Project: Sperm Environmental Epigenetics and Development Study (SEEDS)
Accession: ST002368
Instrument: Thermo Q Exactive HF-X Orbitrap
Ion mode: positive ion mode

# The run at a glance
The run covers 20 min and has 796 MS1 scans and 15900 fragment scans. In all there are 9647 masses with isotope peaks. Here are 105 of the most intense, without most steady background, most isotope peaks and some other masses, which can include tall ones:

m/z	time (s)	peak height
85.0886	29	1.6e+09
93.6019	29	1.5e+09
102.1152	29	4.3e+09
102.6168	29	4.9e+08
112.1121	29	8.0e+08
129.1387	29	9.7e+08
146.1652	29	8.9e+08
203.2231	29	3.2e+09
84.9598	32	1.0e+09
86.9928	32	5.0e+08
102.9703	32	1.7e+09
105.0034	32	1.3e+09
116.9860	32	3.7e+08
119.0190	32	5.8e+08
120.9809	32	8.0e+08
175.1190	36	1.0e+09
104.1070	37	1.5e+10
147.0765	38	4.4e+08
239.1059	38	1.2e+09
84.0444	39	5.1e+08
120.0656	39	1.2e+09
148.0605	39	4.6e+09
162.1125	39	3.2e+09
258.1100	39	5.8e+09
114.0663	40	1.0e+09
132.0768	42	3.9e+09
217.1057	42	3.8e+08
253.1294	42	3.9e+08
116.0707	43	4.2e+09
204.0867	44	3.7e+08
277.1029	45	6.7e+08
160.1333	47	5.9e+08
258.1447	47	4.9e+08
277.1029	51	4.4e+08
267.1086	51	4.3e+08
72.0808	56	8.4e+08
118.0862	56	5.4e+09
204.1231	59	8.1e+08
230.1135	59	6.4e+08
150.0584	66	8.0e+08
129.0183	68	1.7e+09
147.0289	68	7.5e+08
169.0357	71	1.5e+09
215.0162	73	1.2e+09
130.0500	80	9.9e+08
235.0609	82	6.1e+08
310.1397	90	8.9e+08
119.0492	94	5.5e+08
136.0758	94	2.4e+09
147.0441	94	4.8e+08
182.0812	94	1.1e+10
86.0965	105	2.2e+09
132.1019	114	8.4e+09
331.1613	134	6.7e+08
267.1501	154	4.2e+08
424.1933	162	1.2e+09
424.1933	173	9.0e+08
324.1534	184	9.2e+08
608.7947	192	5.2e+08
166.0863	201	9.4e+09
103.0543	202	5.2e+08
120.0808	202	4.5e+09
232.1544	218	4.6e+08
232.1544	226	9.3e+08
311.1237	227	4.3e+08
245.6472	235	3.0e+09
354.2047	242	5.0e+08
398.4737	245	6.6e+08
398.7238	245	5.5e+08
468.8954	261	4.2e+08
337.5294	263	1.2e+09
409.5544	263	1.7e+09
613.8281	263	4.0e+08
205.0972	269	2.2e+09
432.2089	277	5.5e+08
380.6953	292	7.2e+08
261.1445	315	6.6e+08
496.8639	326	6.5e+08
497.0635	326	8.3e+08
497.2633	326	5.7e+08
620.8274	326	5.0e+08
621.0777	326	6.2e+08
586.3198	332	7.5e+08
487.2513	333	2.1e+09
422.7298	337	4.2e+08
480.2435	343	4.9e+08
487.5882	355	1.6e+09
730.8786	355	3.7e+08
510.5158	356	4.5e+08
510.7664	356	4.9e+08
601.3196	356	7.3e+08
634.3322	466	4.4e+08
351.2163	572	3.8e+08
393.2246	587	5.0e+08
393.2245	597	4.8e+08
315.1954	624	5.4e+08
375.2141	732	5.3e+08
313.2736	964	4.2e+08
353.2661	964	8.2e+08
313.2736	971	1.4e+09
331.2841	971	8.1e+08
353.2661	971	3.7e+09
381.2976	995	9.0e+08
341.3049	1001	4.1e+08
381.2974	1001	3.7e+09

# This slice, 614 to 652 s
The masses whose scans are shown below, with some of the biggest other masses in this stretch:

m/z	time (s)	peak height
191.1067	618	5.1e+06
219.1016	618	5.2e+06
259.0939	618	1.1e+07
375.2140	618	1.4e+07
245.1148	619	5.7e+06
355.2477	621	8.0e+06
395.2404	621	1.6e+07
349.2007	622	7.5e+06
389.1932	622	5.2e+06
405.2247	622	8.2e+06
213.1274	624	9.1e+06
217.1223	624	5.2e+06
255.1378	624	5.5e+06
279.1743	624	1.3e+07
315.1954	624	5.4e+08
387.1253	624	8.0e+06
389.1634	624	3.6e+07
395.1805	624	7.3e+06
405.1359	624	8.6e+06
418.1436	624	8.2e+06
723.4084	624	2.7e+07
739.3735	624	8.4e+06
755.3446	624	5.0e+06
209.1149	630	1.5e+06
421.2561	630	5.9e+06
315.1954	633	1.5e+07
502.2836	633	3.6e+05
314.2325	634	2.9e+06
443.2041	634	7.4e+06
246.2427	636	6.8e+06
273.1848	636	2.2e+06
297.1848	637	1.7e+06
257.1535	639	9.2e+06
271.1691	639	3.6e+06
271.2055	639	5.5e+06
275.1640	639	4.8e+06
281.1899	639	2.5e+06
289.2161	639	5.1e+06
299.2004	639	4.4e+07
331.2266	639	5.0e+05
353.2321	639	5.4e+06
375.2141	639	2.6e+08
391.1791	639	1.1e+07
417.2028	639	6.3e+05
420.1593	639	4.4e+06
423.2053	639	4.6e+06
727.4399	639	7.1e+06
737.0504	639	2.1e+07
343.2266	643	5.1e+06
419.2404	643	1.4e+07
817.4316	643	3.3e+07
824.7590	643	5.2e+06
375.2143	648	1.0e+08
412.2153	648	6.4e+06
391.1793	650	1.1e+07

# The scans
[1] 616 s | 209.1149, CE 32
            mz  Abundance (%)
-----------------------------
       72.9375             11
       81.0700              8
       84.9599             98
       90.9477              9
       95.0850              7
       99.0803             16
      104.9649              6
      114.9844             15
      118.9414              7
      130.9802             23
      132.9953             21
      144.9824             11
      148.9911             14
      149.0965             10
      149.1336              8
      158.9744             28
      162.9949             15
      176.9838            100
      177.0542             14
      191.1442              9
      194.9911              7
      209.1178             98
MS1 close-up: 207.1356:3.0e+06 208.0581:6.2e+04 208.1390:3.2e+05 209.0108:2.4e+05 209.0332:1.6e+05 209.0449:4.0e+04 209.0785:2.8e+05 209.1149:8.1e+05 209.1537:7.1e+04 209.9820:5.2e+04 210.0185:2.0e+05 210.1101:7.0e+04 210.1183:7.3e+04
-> Low-mass fragments fit 99.0803 C6H11O+, 95.0850 C7H11+, 81.0700 C6H9+. No confident formula. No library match. The spectrum may be mixed.

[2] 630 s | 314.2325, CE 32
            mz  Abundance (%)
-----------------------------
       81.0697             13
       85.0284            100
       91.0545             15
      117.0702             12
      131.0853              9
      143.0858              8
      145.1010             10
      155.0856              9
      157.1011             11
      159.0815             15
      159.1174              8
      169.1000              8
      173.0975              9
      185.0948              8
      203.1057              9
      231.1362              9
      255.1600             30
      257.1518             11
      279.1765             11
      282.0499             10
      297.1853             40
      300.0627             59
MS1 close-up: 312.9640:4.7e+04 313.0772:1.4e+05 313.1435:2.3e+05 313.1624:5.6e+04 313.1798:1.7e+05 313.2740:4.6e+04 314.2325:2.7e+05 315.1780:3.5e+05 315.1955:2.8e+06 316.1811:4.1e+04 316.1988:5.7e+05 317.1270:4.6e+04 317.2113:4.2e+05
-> acylcarnitine; CAR 10:1; C17H31NO4; [M+H]+.
Peak assignments: 255.1600 = C14H23O4+ loss of C3H9N | 159.1174 = C12H15+ | 159.0815 = C11H11O+ | 157.1011 = C12H13+ | 155.0856 = C12H11+ | 145.1010 = C11H13+ | 143.0858 = C11H11+ | 131.0853 = C10H11+ | 117.0702 = C9H9+ | 91.0545 = C7H7+ | 85.0284 = C4H5O2+ | 81.0697 = C6H9+

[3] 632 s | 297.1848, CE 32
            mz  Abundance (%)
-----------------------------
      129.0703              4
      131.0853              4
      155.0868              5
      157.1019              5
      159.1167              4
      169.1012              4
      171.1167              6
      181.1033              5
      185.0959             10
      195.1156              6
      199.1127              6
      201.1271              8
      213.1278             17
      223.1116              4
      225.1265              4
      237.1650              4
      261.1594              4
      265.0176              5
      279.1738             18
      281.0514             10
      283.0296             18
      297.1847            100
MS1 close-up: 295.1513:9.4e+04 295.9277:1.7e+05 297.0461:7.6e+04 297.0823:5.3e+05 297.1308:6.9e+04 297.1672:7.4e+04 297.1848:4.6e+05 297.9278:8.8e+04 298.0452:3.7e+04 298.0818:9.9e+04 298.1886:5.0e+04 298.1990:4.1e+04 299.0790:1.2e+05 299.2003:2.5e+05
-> Composition C20H25O2+; not identified further. Confidence 1.00.
Peak assignments: 297.1847 = C20H25O2+ (precursor) | 279.1738 = C20H23O+ loss of H2O | 223.1116 = C16H15O+ loss of C4H10O | 213.1278 = C15H17O+ loss of C5H8O | 201.1271 = C14H17O+ loss of C6H8O | 199.1127 = C14H15O+ loss of C6H10O | 185.0959 = C13H13O+ | 171.1167 = C13H15+ | 169.1012 = C13H13+ | 159.1167 = C12H15+ | 157.1019 = C12H13+ | 131.0853 = C10H11+ | 129.0703 = C10H9+

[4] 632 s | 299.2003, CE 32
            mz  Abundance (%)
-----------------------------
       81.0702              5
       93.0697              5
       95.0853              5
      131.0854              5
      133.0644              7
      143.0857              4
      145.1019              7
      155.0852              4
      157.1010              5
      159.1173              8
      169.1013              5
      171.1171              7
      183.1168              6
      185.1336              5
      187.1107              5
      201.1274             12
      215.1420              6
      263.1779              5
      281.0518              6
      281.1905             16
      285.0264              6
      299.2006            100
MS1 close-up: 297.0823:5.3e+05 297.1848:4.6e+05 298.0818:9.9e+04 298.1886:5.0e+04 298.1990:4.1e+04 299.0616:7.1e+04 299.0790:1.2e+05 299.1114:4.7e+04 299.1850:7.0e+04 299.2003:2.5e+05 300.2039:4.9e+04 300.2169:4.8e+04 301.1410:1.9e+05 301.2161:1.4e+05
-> Composition C20H27O2+; not identified further. Confidence 1.00.
Candidates for C20H30O4 [M+H-2H2O]+, with the chance of each: Prostaglandin J2, CCCCCC(O)C=CC1C(=O)C=CC1CC=CCCCC(=O)O (0.12) | something else (0.88)
Peak assignments: 299.2006 = C20H27O2+ (precursor) | 281.1905 = C20H25O+ loss of H2O | 201.1274 = C14H17O+ loss of C6H10O | 185.1336 = C14H17+ | 183.1168 = C14H15+ | 171.1171 = C13H15+ | 169.1013 = C13H13+ | 159.1173 = C12H15+ | 157.1010 = C12H13+ | 155.0852 = C12H11+ | 145.1019 = C11H13+ | 143.0857 = C11H11+ | 133.0644 = C9H9O+ | 131.0854 = C10H11+ | 95.0853 = C7H11+ | 93.0697 = C7H9+ | 81.0702 = C6H9+

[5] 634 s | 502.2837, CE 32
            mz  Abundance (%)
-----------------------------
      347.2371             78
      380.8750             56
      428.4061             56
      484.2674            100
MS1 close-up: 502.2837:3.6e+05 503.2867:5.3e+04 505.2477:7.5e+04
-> Best ion formula, uncertain: C25H44NO7S+. This ion alone may not settle the call.

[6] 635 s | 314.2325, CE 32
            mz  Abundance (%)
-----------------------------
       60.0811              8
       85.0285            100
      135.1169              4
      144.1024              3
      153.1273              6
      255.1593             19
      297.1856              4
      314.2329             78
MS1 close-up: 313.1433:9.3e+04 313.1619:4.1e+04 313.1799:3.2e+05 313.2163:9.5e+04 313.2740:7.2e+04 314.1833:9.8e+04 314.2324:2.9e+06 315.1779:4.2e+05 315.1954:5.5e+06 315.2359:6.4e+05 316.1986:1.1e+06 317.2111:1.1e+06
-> Lipid: CAR 10:1 (C17H31NO4, [M+H]+).
Peak assignments: 314.2329 = C17H32NO4+ (precursor) | 255.1593 = C14H23O4+ loss of C3H9N | 153.1273 = C10H17O+ | 135.1169 = C10H15+ | 85.0285 = C4H5O2+ | 60.0811 = C3H10N+

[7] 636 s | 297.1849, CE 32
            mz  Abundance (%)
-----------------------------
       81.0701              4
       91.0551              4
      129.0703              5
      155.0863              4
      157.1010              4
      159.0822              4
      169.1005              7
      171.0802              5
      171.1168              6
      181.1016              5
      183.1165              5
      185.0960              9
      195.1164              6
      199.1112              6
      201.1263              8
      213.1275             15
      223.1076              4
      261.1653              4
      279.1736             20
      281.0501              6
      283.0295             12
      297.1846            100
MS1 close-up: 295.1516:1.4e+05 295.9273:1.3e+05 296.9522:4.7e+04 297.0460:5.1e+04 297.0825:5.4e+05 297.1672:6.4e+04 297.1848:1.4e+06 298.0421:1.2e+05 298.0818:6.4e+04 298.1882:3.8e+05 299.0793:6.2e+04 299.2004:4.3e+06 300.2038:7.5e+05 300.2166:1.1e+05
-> Composition C20H25O2+; not identified further. Confidence 1.00.
Peak assignments: 297.1846 = C20H25O2+ (precursor) | 279.1736 = C20H23O+ loss of H2O | 213.1275 = C15H17O+ loss of C5H8O | 199.1112 = C14H15O+ loss of C6H10O | 195.1164 = C15H15+ | 185.0960 = C13H13O+ | 183.1165 = C14H15+ | 181.1016 = C14H13+ | 171.1168 = C13H15+ | 171.0802 = C12H11O+ | 169.1005 = C13H13+ | 157.1010 = C12H13+ | 155.0863 = C12H11+ | 129.0703 = C10H9+ | 91.0551 = C7H7+ | 81.0701 = C6H9+

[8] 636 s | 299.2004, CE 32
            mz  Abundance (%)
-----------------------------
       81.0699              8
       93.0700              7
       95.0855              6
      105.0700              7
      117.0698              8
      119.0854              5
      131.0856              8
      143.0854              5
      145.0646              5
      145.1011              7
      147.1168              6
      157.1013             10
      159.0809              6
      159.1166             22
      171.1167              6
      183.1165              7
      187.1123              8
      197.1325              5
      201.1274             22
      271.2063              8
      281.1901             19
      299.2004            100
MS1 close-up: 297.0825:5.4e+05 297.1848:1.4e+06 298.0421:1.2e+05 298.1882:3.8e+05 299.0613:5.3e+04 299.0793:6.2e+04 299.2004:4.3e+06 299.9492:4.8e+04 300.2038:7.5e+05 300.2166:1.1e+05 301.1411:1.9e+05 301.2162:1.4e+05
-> Composition C20H27O2+; not identified further. Confidence 1.00.
Peak assignments: 299.2004 = C20H27O2+ (precursor) | 281.1901 = C20H25O+ loss of H2O | 271.2063 = C19H27O+ loss of CO | 201.1274 = C14H17O+ loss of C6H10O | 197.1325 = C15H17+ | 187.1123 = C13H15O+ | 183.1165 = C14H15+ | 171.1167 = C13H15+ | 159.1166 = C12H15+ | 159.0809 = C11H11O+ | 157.1013 = C12H13+ | 147.1168 = C11H15+ | 145.1011 = C11H13+ | 145.0646 = C10H9O+ | 143.0854 = C11H11+ | 131.0856 = C10H11+ | 119.0854 = C9H11+ | 117.0698 = C9H9+ | 105.0700 = C8H9+ | 95.0855 = C7H11+ | 93.0700 = C7H9+ | 81.0699 = C6H9+

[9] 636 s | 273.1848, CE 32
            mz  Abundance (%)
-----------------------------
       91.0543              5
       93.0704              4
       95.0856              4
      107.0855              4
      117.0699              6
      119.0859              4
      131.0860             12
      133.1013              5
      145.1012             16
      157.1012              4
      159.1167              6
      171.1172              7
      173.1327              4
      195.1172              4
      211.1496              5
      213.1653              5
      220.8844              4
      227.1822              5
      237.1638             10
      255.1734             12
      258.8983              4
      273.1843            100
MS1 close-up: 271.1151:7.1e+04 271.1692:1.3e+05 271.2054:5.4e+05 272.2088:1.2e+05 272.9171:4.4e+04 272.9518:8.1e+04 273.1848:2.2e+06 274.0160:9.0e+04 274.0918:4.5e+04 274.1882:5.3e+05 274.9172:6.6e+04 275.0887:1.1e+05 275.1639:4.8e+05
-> Composition C18H25O2+; not identified further. Confidence 1.00.
Peak assignments: 273.1843 = C18H25O2+ (precursor) | 237.1638 = C18H21+ loss of 2 H2O | 195.1172 = C15H15+ | 173.1327 = C13H17+ | 171.1172 = C13H15+ | 159.1167 = C12H15+ | 157.1012 = C12H13+ | 145.1012 = C11H13+ | 133.1013 = C10H13+ | 131.0860 = C10H11+ | 119.0859 = C9H11+ | 117.0699 = C9H9+ | 107.0855 = C8H11+ | 95.0856 = C7H11+ | 93.0704 = C7H9+ | 91.0543 = C7H7+

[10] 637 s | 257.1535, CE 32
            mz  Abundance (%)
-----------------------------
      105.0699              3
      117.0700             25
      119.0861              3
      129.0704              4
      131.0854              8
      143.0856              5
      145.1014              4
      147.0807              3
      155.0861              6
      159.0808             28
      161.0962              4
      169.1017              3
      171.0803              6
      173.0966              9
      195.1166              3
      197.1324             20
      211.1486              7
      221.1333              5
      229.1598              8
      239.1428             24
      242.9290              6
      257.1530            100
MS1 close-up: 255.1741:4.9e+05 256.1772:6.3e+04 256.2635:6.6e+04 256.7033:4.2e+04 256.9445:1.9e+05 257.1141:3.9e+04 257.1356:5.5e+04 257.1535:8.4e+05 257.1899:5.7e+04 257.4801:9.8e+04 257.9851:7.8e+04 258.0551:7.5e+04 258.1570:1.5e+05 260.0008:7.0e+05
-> Composition C17H21O2+; not identified further. Confidence 1.00.
Peak assignments: 257.1530 = C17H21O2+ (precursor) | 239.1428 = C17H19O+ loss of H2O | 229.1598 = C16H21O+ loss of CO | 221.1333 = C17H17+ loss of 2 H2O | 211.1486 = C16H19+ loss of CH2O2 | 197.1324 = C15H17+ loss of C2H4O2 | 195.1166 = C15H15+ loss of C2H6O2 | 173.0966 = C12H13O+ loss of C5H8O | 171.0803 = C12H11O+ loss of C5H10O | 169.1017 = C13H13+ loss of C4H8O2 | 161.0962 = C11H13O+ loss of C6H8O | 159.0808 = C11H11O+ loss of C6H10O | 155.0861 = C12H11+ | 147.0807 = C10H11O+ | 145.1014 = C11H13+ | 143.0856 = C11H11+ | 131.0854 = C10H11+ | 129.0704 = C10H9+ | 119.0861 = C9H11+ | 117.0700 = C9H9+ | 105.0699 = C8H9+

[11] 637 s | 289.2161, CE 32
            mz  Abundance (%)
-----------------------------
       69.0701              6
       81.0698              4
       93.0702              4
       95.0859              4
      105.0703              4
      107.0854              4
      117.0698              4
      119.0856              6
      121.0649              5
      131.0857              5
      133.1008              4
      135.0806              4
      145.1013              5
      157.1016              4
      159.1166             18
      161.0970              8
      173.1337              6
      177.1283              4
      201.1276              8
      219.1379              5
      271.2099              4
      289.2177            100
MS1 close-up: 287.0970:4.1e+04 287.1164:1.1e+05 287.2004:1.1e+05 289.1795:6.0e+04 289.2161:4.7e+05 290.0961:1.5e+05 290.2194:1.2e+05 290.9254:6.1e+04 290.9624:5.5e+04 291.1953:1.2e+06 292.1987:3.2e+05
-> Composition C19H29O2+; not identified further. Confidence 1.00.
Peak assignments: 289.2177 = C19H29O2+ (precursor) | 219.1379 = C14H19O2+ loss of C5H10 | 201.1276 = C14H17O+ loss of C5H12O | 177.1283 = C12H17O+ | 161.0970 = C11H13O+ | 159.1166 = C12H15+ | 157.1016 = C12H13+ | 145.1013 = C11H13+ | 135.0806 = C9H11O+ | 133.1008 = C10H13+ | 131.0857 = C10H11+ | 121.0649 = C8H9O+ | 119.0856 = C9H11+ | 117.0698 = C9H9+ | 107.0854 = C8H11+ | 105.0703 = C8H9+ | 95.0859 = C7H11+ | 93.0702 = C7H9+ | 81.0698 = C6H9+ | 69.0701 = C5H9+

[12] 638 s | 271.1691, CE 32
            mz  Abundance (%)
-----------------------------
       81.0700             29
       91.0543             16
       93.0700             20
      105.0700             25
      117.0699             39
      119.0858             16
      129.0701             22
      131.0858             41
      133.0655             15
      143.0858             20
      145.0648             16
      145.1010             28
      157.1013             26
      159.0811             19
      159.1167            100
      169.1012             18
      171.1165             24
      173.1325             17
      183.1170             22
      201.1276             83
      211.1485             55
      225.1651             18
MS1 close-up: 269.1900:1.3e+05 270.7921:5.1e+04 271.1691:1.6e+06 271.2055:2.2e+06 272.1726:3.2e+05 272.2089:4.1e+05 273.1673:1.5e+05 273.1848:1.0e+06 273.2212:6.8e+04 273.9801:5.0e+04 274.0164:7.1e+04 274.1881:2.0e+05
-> Composition C18H23O2+; not identified further. Confidence 0.95.
Peak assignments: 211.1485 = C16H19+ loss of C2H4O2 | 201.1276 = C14H17O+ loss of C4H6O | 183.1170 = C14H15+ loss of C4H8O2 | 173.1325 = C13H17+ loss of C5H6O2 | 171.1165 = C13H15+ | 169.1012 = C13H13+ | 159.1167 = C12H15+ | 159.0811 = C11H11O+ | 157.1013 = C12H13+ | 145.1010 = C11H13+ | 145.0648 = C10H9O+ | 143.0858 = C11H11+ | 133.0655 = C9H9O+ | 131.0858 = C10H11+ | 129.0701 = C10H9+ | 119.0858 = C9H11+ | 117.0699 = C9H9+ | 105.0700 = C8H9+ | 93.0700 = C7H9+ | 91.0543 = C7H7+ | 81.0700 = C6H9+

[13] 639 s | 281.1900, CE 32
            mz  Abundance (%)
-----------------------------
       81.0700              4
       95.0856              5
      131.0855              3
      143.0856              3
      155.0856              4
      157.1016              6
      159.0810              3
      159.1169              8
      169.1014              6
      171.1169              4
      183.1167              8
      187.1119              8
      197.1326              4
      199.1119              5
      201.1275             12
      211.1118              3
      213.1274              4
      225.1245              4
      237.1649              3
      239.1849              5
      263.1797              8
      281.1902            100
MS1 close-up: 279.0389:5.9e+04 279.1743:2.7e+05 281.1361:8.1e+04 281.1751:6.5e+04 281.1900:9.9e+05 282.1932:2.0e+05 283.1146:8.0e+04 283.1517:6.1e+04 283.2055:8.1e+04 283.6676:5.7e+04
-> Composition C20H25O+; not identified further. Confidence 0.97.
Peak assignments: 281.1902 = C20H25O+ (precursor) | 263.1797 = C20H23+ loss of H2O | 237.1649 = C18H21+ loss of C2H4O | 213.1274 = C15H17O+ loss of C5H8 | 211.1118 = C15H15O+ loss of C5H10 | 201.1275 = C14H17O+ loss of C6H8 | 199.1119 = C14H15O+ loss of C6H10 | 197.1326 = C15H17+ loss of C5H8O | 187.1119 = C13H15O+ loss of C7H10 | 183.1167 = C14H15+ loss of C6H10O | 171.1169 = C13H15+ | 169.1014 = C13H13+ | 159.1169 = C12H15+ | 159.0810 = C11H11O+ | 157.1016 = C12H13+ | 155.0856 = C12H11+ | 143.0856 = C11H11+ | 131.0855 = C10H11+ | 95.0856 = C7H11+ | 81.0700 = C6H9+

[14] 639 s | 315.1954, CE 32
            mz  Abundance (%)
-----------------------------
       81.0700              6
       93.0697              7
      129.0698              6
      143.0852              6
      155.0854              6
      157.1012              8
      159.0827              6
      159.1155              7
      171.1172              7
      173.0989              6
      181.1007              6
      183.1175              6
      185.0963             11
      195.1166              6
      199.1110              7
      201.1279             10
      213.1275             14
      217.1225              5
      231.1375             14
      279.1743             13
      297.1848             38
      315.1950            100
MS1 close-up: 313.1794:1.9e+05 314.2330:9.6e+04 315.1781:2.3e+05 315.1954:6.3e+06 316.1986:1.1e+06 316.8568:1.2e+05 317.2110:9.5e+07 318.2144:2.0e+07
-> Composition C20H27O3+; not identified further. Confidence 1.00.
Peak assignments: 315.1950 = C20H27O3+ (precursor) | 297.1848 = C20H25O2+ loss of H2O | 279.1743 = C20H23O+ loss of 2 H2O | 231.1375 = C15H19O2+ loss of C5H8O | 217.1225 = C14H17O2+ loss of C6H10O | 213.1275 = C15H17O+ | 201.1279 = C14H17O+ | 199.1110 = C14H15O+ | 195.1166 = C15H15+ | 185.0963 = C13H13O+ | 183.1175 = C14H15+ | 181.1007 = C14H13+ | 171.1172 = C13H15+ | 157.1012 = C12H13+ | 155.0854 = C12H11+ | 143.0852 = C11H11+ | 129.0698 = C10H9+ | 93.0697 = C7H9+ | 81.0700 = C6H9+

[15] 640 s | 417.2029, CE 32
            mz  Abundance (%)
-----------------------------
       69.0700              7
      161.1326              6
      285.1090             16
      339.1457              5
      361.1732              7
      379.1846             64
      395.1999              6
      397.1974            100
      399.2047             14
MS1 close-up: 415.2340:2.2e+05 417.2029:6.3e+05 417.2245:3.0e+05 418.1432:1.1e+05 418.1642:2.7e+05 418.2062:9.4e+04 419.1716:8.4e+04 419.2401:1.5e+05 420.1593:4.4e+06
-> Neutral losses: HF to 397.1974. Low-mass fragments fit 161.1326 C12H17+, 69.0700 C5H9+. No confident formula. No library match.

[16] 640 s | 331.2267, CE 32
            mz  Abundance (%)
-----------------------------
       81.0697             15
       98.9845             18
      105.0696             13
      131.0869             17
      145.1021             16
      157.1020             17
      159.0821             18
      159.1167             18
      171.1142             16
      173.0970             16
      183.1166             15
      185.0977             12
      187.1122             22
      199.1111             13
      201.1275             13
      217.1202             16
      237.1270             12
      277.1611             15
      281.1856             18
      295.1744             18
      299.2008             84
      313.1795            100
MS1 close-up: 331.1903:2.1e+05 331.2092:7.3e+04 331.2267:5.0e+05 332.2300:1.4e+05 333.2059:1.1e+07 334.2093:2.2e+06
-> Composition C21H31O3+; not identified further.

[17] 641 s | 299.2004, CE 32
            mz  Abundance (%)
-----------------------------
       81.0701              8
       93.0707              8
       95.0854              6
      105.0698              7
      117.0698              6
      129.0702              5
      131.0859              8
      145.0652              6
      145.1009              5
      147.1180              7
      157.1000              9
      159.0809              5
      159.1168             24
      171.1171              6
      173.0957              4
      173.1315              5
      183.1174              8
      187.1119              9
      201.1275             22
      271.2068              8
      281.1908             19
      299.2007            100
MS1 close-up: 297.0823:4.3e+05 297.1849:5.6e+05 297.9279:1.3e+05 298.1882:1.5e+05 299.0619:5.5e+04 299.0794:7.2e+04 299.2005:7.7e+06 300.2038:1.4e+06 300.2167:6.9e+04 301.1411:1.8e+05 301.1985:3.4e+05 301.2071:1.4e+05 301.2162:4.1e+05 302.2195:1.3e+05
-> Composition C20H27O2+; not identified further. Confidence 1.00.
Peak assignments: 299.2007 = C20H27O2+ (precursor) | 281.1908 = C20H25O+ loss of H2O | 271.2068 = C19H27O+ loss of CO | 201.1275 = C14H17O+ loss of C6H10O | 187.1119 = C13H15O+ | 183.1174 = C14H15+ | 173.0957 = C12H13O+ | 171.1171 = C13H15+ | 159.1168 = C12H15+ | 159.0809 = C11H11O+ | 145.1009 = C11H13+ | 145.0652 = C10H9O+ | 131.0859 = C10H11+ | 129.0702 = C10H9+ | 117.0698 = C9H9+ | 105.0698 = C8H9+ | 95.0854 = C7H11+ | 93.0707 = C7H9+ | 81.0701 = C6H9+

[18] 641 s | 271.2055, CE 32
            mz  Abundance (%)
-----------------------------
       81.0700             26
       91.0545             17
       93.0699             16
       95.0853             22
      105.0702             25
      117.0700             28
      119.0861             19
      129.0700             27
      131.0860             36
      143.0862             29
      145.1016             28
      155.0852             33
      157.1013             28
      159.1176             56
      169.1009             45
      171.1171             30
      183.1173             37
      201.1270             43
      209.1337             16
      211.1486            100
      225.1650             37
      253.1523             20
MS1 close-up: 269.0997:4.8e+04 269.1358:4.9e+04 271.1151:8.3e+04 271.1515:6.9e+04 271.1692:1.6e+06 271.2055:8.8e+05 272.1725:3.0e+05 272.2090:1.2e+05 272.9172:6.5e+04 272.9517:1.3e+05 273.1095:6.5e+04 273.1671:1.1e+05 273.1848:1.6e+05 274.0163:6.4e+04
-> Ranked ion formulas (unconfirmed): C19H27O+, score 0.91. If C19H27O+: assigned ions: 211.1486 C16H19+, 209.1337 C16H17+, 201.1270 C14H17O+, 183.1173 C14H15+, 171.1171 C13H15+, 169.1009 C13H13+, 159.1176 C12H15+, 157.1013 C12H13+, 155.0852 C12H11+, 145.1016 C11H13+, 143.0862 C11H11+, 131.0860 C10H11+, 129.0700 C10H9+, 119.0861 C9H11+, 117.0700 C9H9+, 105.0702 C8H9+, 95.0853 C7H11+, 93.0699 C7H9+, 91.0545 C7H7+, 81.0700 C6H9+. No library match. The spectrum may be mixed.

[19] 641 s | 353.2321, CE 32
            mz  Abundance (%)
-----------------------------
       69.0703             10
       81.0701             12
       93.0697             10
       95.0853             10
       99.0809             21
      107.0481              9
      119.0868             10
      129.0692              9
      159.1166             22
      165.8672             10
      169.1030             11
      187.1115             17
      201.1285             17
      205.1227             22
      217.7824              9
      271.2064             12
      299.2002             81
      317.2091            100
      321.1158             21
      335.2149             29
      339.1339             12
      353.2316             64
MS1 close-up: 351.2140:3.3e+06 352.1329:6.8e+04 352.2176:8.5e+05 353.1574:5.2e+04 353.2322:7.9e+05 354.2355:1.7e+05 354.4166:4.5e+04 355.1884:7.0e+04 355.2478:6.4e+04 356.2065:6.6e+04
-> Composition C20H33O5+; not identified further. This scan alone may not settle the call.

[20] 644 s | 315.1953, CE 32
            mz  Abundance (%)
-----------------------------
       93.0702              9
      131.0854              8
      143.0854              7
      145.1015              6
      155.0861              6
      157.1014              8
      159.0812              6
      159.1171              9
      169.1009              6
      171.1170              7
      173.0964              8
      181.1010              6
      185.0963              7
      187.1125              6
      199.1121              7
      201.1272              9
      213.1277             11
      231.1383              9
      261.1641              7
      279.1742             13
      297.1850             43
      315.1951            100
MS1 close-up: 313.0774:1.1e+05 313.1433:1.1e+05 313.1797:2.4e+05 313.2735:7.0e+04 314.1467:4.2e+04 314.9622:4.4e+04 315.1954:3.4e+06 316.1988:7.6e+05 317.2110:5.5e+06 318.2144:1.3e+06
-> Composition C20H27O3+; not identified further. Confidence 1.00.
Peak assignments: 315.1951 = C20H27O3+ (precursor) | 297.1850 = C20H25O2+ loss of H2O | 279.1742 = C20H23O+ loss of 2 H2O | 261.1641 = C20H21+ loss of 3 H2O | 231.1383 = C15H19O2+ loss of C5H8O | 213.1277 = C15H17O+ | 201.1272 = C14H17O+ | 199.1121 = C14H15O+ | 187.1125 = C13H15O+ | 185.0963 = C13H13O+ | 181.1010 = C14H13+ | 173.0964 = C12H13O+ | 171.1170 = C13H15+ | 169.1009 = C13H13+ | 159.1171 = C12H15+ | 159.0812 = C11H11O+ | 157.1014 = C12H13+ | 155.0861 = C12H11+ | 145.1015 = C11H13+ | 143.0854 = C11H11+ | 131.0854 = C10H11+ | 93.0702 = C7H9+

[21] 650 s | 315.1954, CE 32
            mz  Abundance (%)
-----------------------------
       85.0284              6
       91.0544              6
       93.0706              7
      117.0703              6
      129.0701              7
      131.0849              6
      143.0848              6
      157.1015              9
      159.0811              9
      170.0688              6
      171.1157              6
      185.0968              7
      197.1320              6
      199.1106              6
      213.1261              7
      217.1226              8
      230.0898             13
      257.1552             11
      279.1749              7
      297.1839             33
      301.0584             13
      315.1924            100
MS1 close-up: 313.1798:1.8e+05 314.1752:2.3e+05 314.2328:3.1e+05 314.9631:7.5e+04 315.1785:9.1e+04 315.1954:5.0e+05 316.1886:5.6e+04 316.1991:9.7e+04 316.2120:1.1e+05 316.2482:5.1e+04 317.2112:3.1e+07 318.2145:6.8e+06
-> Neutral losses: 2 H2O to 279.1749. Low-mass fragments fit 157.1015 C12H13+, 129.0701 C10H9+, 117.0703 C9H9+, 91.0544 C7H7+, 85.0284 C4H5O2+. No confident formula. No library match.

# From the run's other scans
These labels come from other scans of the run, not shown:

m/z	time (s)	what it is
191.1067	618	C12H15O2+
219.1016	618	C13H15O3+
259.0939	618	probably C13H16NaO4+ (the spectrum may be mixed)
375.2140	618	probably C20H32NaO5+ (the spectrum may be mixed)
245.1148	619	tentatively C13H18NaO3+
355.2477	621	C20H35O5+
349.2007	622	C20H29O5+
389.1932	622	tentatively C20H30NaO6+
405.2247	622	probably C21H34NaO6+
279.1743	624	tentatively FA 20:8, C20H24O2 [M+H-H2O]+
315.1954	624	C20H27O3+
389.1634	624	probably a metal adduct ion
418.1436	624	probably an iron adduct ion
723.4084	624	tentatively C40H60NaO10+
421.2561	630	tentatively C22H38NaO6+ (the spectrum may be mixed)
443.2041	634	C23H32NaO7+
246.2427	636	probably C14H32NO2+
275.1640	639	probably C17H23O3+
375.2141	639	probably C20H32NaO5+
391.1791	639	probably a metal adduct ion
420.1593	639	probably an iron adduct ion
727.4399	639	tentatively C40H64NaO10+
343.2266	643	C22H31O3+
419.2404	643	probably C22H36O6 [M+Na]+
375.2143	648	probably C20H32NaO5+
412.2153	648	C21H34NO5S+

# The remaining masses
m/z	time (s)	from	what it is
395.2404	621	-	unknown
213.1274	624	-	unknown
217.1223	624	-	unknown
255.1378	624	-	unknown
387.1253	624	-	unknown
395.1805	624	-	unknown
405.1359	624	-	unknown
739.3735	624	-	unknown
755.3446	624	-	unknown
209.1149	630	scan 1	unknown
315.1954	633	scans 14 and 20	C20H27O3+
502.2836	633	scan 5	tentatively C25H44NO7S+
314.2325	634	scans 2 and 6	CAR 10:1, C17H31NO4 [M+H]+
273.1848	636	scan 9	C18H25O2+
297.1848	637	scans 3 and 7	C20H25O2+
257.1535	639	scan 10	C17H21O2+
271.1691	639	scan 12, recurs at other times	C18H23O2+ (perhaps background, or a peak's tail)
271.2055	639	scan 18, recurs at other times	unknown (perhaps background, or a peak's tail)
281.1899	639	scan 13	C20H25O+
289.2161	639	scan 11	C19H29O2+
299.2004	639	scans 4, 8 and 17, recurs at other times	C20H27O2+ (perhaps background, or a peak's tail)
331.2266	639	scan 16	probably C21H31O3+
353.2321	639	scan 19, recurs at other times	probably C20H33O5+ (perhaps background, or a peak's tail)
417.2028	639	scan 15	unknown
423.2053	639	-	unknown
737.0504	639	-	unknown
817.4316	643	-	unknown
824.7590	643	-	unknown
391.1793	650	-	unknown